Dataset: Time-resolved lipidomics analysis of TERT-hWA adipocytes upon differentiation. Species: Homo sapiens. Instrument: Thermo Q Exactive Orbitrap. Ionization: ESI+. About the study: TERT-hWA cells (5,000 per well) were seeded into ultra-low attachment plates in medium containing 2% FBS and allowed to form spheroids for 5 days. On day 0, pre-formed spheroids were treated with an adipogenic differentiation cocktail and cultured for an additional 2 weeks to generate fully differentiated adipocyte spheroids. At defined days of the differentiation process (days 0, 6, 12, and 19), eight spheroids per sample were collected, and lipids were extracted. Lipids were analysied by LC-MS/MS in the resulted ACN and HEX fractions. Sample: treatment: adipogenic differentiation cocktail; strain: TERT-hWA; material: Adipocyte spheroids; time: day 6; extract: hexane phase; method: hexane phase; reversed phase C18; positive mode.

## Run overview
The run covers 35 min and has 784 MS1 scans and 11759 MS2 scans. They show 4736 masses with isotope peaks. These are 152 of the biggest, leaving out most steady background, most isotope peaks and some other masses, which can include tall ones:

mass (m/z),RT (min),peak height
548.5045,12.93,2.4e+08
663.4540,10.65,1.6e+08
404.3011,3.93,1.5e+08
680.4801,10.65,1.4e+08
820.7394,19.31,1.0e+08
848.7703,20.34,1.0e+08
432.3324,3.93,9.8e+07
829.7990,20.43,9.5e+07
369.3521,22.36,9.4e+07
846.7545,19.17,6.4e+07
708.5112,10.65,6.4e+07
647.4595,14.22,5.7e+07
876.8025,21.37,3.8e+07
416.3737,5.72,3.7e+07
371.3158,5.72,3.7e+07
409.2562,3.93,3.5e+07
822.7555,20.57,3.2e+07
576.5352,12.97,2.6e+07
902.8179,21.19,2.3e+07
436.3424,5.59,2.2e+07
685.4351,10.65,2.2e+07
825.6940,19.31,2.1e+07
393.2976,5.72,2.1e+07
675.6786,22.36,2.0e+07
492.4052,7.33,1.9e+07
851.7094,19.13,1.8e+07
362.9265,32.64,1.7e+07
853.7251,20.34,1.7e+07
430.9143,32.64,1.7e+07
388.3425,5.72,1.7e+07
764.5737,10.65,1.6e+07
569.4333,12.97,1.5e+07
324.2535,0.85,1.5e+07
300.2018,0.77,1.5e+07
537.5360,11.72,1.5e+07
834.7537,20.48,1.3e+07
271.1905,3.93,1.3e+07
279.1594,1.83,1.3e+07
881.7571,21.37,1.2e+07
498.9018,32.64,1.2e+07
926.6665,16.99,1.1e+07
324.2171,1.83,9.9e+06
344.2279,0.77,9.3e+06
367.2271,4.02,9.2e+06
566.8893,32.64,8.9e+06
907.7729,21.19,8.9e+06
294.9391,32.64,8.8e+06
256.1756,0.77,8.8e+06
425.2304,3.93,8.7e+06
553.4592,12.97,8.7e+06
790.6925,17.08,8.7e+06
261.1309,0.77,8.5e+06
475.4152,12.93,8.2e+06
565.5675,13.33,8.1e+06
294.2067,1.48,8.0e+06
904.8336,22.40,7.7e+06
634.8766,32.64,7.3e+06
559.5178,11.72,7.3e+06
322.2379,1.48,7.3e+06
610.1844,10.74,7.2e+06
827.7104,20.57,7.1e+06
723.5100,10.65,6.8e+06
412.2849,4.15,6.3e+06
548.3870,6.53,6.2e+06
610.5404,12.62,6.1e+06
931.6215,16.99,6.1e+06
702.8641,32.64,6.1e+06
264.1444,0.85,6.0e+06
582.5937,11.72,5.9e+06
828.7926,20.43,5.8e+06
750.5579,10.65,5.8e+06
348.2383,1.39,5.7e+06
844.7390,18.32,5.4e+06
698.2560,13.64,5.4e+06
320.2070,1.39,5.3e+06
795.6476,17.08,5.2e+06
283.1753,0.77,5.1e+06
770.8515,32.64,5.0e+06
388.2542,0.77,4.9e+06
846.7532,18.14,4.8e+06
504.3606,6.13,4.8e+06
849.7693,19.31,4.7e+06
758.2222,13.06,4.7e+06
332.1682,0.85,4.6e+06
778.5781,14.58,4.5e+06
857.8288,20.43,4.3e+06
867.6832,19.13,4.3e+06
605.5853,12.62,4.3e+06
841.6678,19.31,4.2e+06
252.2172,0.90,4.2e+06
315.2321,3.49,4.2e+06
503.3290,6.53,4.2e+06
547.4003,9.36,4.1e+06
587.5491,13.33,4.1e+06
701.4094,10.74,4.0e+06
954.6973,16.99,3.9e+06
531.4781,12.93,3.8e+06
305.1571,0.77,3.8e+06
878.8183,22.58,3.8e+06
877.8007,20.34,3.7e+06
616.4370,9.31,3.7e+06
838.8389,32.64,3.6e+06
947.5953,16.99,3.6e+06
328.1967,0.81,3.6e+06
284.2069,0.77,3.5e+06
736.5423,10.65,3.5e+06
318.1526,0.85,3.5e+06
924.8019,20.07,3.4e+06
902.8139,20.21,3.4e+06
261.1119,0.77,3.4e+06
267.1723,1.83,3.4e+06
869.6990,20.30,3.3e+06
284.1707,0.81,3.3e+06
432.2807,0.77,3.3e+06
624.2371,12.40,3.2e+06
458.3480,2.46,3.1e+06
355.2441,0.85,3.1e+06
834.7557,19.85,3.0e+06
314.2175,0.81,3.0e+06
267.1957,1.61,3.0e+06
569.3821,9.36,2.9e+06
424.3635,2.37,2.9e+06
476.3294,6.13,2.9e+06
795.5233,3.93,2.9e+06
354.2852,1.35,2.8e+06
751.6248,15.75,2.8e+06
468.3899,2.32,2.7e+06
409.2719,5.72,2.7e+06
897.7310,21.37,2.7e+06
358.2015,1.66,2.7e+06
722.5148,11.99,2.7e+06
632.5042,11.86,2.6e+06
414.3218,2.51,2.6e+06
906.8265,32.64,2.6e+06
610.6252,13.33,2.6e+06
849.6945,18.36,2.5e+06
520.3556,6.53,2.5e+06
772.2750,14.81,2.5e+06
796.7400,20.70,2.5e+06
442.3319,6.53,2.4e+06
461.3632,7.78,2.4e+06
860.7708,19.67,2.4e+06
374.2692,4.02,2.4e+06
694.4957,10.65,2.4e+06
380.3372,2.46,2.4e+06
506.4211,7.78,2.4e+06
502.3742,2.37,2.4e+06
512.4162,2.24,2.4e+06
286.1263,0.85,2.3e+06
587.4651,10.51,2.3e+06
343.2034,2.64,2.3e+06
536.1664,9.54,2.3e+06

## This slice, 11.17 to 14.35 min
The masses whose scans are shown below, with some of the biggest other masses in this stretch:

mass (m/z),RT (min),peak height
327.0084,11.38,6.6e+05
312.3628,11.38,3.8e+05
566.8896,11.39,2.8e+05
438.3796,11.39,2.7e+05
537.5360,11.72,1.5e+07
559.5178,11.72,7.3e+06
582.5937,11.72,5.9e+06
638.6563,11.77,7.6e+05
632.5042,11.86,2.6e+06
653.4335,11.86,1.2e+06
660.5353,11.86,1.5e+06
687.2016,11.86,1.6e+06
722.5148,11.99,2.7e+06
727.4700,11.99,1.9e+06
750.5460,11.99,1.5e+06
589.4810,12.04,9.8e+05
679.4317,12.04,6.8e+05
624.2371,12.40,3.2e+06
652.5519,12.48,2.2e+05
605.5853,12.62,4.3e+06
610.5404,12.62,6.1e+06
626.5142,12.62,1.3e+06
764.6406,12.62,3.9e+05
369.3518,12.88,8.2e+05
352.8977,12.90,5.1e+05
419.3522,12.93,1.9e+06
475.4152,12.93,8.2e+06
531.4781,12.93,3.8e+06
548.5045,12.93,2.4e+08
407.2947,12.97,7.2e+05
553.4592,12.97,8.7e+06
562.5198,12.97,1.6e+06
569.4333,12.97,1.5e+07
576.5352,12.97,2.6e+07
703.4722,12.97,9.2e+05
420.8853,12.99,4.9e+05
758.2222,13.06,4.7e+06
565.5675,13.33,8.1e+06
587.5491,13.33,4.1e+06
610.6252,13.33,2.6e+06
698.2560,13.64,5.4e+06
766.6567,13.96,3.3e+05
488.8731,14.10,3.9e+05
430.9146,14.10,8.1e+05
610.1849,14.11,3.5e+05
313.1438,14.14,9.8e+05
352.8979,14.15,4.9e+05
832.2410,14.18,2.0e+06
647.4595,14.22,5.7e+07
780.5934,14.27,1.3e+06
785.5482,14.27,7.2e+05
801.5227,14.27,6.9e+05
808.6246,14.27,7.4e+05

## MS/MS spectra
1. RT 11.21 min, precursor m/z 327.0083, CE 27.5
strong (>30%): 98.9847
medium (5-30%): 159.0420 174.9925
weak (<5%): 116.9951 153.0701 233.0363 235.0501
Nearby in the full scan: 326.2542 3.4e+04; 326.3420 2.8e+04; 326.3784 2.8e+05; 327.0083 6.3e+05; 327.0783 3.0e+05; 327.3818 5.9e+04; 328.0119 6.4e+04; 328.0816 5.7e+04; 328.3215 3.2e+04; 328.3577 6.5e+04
Tentative composition C9H19Cl3O4P+.

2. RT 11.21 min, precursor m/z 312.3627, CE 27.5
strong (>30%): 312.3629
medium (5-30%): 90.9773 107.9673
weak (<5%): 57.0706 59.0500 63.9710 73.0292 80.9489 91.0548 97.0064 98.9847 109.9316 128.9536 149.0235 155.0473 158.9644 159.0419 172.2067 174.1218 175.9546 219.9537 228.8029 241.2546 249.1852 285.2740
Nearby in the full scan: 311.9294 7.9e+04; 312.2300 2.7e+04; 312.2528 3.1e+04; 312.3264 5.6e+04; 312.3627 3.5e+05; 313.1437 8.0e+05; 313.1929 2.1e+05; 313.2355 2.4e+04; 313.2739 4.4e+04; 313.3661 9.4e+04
Fragments with one fitting formula: 172.2067 C11H26N+, 91.0548 C7H7+, 73.0292 C3H5O2+, 57.0706 C4H9+. Possible markers: 91.0548 (benzyl or tropylium). Formula: undetermined. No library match.

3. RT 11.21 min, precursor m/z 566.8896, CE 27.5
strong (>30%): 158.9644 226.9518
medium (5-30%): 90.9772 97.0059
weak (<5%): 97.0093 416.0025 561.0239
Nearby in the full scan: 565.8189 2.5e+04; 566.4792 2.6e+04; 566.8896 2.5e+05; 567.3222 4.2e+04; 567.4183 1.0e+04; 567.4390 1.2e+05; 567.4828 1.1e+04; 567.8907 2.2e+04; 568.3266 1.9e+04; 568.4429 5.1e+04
Reads as salt cluster ion.

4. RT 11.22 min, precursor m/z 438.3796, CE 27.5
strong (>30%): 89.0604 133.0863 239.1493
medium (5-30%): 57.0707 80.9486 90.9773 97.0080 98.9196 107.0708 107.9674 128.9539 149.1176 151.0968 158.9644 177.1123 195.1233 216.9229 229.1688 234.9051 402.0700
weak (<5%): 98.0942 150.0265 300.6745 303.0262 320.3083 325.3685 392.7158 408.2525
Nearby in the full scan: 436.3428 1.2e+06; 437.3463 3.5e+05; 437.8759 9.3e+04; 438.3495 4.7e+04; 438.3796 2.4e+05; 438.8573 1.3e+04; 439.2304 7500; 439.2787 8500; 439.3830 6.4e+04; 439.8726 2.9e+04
Peaks explained: 239.1493 C10H23O6+, 149.1176 C7H17O3+. C23H52NO6+; most likely C23H48O6 as [M+NH4]+. No structure assigned.

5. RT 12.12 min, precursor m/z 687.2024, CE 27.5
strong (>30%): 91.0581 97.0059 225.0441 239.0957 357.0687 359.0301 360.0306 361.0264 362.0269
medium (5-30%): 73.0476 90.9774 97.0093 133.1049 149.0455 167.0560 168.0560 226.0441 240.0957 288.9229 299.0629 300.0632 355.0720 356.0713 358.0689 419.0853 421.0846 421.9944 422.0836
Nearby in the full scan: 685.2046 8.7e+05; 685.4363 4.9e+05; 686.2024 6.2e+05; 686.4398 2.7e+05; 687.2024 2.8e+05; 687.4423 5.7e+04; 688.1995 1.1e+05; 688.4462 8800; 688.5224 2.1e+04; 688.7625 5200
Fragments with one fitting formula: 168.0560 C10H6N3+, 149.0455 C5H9O5+. Formula: undetermined. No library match.

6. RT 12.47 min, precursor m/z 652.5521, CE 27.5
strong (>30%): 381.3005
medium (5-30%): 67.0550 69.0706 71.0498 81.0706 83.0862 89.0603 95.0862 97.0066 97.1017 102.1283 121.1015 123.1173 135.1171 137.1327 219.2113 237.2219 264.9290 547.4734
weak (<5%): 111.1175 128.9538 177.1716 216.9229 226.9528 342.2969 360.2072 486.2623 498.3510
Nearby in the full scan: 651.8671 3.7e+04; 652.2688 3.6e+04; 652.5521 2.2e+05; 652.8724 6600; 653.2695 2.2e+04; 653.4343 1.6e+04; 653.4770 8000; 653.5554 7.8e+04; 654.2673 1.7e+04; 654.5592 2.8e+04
Fragment formulas: 547.4734 C35H63O4+, 381.3005 C23H41O4+, 237.2219 C16H29O+, 121.1015 C9H13+, 95.0862 C7H11+, 71.0498 C4H7O+. Composition C39H74NO6+; not identified further. Likely class: Glycerolipids.

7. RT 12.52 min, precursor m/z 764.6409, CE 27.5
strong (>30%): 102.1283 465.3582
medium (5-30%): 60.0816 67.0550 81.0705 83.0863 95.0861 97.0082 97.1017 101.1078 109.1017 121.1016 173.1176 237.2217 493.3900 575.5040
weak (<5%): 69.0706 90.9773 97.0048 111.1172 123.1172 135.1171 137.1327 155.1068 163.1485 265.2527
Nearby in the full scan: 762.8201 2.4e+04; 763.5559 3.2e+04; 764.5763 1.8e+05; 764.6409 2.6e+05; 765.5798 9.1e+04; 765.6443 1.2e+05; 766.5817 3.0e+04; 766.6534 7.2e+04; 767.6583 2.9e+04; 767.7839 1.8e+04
Composition C46H86NO7+; not identified further.

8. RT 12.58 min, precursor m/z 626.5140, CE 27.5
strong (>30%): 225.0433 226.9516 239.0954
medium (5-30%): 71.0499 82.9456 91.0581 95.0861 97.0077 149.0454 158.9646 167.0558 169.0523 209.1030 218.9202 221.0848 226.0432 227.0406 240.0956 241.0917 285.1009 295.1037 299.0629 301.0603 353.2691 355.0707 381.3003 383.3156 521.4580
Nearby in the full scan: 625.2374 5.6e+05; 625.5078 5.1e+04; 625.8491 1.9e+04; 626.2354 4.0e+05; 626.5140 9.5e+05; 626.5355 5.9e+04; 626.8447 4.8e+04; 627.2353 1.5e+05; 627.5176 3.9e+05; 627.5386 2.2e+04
Fragments with one fitting formula: 149.0454 C5H9O5+, 95.0861 C7H11+, 71.0499 C4H7O+. Formula: undetermined. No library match.

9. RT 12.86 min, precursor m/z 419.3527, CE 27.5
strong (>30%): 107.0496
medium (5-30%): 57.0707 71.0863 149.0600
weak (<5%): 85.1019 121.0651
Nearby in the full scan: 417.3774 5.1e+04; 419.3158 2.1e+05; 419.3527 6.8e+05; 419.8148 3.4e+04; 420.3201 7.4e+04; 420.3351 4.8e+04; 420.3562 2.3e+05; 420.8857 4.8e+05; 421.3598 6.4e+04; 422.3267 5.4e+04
Assigned ions: 149.0600 C9H9O2+, 121.0651 C8H9O+, 107.0496 C7H7O+, 85.1019 C6H13+, 71.0863 C5H11+, 57.0707 C4H9+. Composition C27H47O3+; not identified further.

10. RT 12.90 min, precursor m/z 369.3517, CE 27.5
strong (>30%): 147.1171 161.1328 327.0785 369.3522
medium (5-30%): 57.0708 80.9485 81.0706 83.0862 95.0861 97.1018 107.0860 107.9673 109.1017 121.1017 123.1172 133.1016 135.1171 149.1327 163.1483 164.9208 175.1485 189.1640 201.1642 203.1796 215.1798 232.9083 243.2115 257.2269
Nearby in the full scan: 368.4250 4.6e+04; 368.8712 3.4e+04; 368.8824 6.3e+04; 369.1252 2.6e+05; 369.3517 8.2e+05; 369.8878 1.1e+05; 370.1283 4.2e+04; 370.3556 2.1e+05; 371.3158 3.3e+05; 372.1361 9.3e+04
Assigned product ions: 175.1485 C13H19+, 161.1328 C12H17+, 147.1171 C11H15+, 135.1171 C10H15+, 109.1017 C8H13+, 95.0861 C7H11+. Composition C27H45+; not identified further. Likely class: Steroids and steroid derivatives.

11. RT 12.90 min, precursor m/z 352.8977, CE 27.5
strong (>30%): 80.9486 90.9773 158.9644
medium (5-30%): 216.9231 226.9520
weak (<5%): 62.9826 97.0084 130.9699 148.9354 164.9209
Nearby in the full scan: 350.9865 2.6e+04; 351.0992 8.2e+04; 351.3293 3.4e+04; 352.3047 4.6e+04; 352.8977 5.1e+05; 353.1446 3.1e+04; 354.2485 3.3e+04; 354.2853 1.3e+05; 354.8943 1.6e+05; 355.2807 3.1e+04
Reads as inorganic or metal-containing ion.

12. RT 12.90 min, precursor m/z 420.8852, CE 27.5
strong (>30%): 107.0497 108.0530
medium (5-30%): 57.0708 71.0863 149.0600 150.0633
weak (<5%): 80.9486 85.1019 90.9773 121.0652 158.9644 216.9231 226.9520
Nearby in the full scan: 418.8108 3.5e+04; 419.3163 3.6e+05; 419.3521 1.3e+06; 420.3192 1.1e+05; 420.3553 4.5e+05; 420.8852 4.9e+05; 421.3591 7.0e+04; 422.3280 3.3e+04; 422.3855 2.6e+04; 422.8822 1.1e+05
Reads as inorganic or metal-containing ion. A better scan would help confirm this.

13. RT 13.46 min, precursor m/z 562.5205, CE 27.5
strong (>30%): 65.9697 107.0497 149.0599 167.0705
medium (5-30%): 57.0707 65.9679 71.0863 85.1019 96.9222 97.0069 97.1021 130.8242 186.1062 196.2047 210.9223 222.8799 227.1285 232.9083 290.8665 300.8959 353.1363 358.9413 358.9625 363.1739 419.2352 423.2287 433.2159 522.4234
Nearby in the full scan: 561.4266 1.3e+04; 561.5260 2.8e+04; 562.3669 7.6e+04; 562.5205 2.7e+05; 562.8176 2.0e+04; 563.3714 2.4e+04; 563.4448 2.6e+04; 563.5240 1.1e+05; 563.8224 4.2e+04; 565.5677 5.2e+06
C36H68NO3+; most likely C36H64O3 as [M+NH4]+. No structure assigned.
Ranked candidates for C36H64O3 [M+NH4]+:
CCCCCCCCCCCCCCCCCCCCCCCCCCCOC(=O)CCc1ccc(O)cc1 (in silico) 9%
nonadecyl 3-(3,5-ditert-butyl-4-hydroxyphenyl)propanoate, CCCCCCCCCCCCCCCCCCCOC(=O)CCc1cc(C(C)(C)C)c(O)c(C(C)(C)C)c1 (in silico) 4%
CCCCCCCCCCCCCCCCCCOC(=O)CCc1cc(C(C)(C)C)c(O)c(C(C)(C)CC)c1 3%
CCCCCCCCCCCCCCCCCC(C)OC(=O)CCc1cc(C(C)(C)C)c(O)c(C(C)(C)C)c1 3%
other 81%

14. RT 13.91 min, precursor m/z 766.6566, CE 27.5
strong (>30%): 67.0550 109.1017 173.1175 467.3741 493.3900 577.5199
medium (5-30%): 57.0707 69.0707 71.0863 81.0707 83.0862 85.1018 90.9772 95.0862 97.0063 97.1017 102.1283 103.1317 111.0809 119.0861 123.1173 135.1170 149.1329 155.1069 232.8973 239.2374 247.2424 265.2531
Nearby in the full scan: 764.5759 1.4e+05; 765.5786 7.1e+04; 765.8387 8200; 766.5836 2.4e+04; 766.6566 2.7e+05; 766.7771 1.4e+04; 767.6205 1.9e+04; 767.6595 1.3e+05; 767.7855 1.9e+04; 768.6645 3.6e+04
Fragments: 577.5199 C37H69O4+, 493.3900 C30H53O5+, 467.3741 C28H51O5+, 109.1017 C8H13+. Composition C46H88NO7+; not identified further.

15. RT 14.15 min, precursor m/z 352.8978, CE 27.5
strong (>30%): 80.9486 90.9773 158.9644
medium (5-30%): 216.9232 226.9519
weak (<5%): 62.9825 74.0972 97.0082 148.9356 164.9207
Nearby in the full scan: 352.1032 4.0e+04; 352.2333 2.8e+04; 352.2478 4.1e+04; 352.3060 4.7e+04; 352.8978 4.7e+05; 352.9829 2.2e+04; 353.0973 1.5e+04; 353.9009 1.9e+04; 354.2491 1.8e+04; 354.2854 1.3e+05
Reads as inorganic or metal-containing ion.

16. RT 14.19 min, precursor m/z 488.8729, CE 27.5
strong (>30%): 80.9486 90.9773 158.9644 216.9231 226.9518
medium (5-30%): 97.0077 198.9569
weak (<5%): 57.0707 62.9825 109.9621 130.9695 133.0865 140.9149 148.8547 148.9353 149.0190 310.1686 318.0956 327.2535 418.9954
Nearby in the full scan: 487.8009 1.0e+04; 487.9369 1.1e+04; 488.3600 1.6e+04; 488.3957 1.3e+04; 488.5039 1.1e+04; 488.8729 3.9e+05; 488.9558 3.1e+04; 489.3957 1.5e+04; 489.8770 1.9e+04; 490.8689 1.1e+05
Reads as inorganic or metal-containing ion.

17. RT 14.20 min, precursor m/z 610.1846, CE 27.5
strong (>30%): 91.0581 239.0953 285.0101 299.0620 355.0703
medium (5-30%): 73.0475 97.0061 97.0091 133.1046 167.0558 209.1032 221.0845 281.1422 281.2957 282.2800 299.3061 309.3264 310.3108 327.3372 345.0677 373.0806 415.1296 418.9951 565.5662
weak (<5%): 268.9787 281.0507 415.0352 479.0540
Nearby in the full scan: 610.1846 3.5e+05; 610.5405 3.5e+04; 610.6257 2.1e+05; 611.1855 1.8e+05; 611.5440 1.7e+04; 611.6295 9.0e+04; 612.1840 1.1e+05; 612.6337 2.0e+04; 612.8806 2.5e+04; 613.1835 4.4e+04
Reads as siloxane background ion.

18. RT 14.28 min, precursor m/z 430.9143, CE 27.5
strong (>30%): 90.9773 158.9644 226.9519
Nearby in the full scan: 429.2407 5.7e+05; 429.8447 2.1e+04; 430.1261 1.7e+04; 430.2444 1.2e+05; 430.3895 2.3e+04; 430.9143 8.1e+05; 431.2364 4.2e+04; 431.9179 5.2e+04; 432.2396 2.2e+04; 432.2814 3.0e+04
Reads as salt cluster ion.

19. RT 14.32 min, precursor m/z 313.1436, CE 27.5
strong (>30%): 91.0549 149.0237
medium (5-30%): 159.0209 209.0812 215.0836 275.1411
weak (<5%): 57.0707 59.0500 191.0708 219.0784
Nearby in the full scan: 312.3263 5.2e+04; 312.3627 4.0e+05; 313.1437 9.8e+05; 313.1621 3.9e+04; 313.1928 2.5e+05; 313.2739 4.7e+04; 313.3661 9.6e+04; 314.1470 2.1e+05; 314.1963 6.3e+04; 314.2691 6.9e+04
Assigned product ions: 209.0812 C11H13O4+, 191.0708 C11H11O3+, 149.0237 C8H5O3+, 91.0549 C7H7+, 59.0500 C3H7O+, 57.0707 C4H9+. [M+H]+ of C19H20O4; probably Benzyl butyl phthalate, CCCCOC(=O)c1ccccc1C(=O)OCc1ccccc1 or a near isomer.

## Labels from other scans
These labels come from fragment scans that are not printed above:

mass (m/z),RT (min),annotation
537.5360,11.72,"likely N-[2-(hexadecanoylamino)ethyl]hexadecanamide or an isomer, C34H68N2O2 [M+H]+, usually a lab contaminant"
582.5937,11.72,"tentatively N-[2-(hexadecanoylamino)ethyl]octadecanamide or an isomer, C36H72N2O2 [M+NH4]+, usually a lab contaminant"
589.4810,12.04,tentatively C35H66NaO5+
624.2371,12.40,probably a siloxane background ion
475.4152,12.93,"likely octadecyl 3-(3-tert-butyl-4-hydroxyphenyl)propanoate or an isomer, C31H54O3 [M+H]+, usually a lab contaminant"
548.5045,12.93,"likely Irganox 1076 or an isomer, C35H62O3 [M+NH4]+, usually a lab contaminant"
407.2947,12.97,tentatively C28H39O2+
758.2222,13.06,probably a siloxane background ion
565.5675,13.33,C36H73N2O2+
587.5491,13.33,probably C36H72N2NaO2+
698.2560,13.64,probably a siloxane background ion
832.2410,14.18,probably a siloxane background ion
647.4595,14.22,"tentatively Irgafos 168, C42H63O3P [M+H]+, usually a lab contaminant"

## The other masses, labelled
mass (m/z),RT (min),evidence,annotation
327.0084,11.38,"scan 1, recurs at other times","tentatively C9H19Cl3O4P+ (perhaps background, or a peak's tail)"
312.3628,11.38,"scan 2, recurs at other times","not assigned (perhaps background, or a peak's tail)"
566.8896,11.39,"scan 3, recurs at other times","probably a salt cluster ion (perhaps background, or a peak's tail)"
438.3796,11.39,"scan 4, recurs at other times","probably C23H48O6 [M+NH4]+ (perhaps background, or a peak's tail)"
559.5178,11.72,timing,"probably [M+Na]+ of the molecule that gives 537.5360 (likely N-[2-(hexadecanoylamino)ethyl]hexadecanamide or an isomer), usually a lab contaminant"
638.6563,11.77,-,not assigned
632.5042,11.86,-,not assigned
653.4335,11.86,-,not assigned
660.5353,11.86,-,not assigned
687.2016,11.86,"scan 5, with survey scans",probably an isotope peak of 684.2034
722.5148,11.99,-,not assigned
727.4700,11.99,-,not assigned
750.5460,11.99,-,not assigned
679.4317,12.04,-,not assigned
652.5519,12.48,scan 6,C39H74NO6+
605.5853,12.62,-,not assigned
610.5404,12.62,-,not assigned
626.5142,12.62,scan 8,not assigned
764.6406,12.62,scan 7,C46H86NO7+
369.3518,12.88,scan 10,C27H45+
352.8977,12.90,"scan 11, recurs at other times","probably an inorganic or metal-containing ion (perhaps background, or a peak's tail)"
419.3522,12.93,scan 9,C27H47O3+
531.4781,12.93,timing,"probably [M+H]+ of the molecule that gives 548.5045 (likely Irganox 1076 or an isomer), usually a lab contaminant"
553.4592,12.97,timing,"probably [M+Na]+ of the molecule that gives 548.5045 (likely Irganox 1076 or an isomer), usually a lab contaminant"
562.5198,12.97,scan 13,probably C36H64O3 [M+NH4]+
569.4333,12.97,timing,"probably [M+K]+ of the molecule that gives 548.5045 (likely Irganox 1076 or an isomer), usually a lab contaminant"
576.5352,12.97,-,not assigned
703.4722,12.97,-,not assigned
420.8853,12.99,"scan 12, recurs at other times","probably an inorganic or metal-containing ion (perhaps background, or a peak's tail)"
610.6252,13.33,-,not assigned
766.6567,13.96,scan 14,C46H88NO7+
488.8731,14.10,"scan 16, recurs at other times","probably an inorganic or metal-containing ion (perhaps background, or a peak's tail)"
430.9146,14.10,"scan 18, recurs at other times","probably a salt cluster ion (perhaps background, or a peak's tail)"
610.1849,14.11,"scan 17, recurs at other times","probably a siloxane background ion (perhaps background, or a peak's tail)"
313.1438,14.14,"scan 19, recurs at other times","likely Benzyl butyl phthalate or an isomer, C19H20O4 [M+H]+, usually a lab contaminant (perhaps background, or a peak's tail)"
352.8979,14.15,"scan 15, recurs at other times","probably an inorganic or metal-containing ion (perhaps background, or a peak's tail)"
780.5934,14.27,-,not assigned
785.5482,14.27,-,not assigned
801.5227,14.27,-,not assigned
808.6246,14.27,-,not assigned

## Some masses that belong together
- At 11.72 min, 2 masses probably come from one molecule, likely N-[2-(hexadecanoylamino)ethyl]hexadecanamide or an isomer (C34H68N2O2), usually a lab contaminant: 537.5360 [M+H]+ and 559.5178 [M+Na]+.
- At 12.93 min, 4 masses probably come from one molecule, likely Irganox 1076 or an isomer (C35H62O3), usually a lab contaminant: 548.5045 [M+NH4]+, 531.4781 [M+H]+, 553.4592 [M+Na]+ and 569.4333 [M+K]+.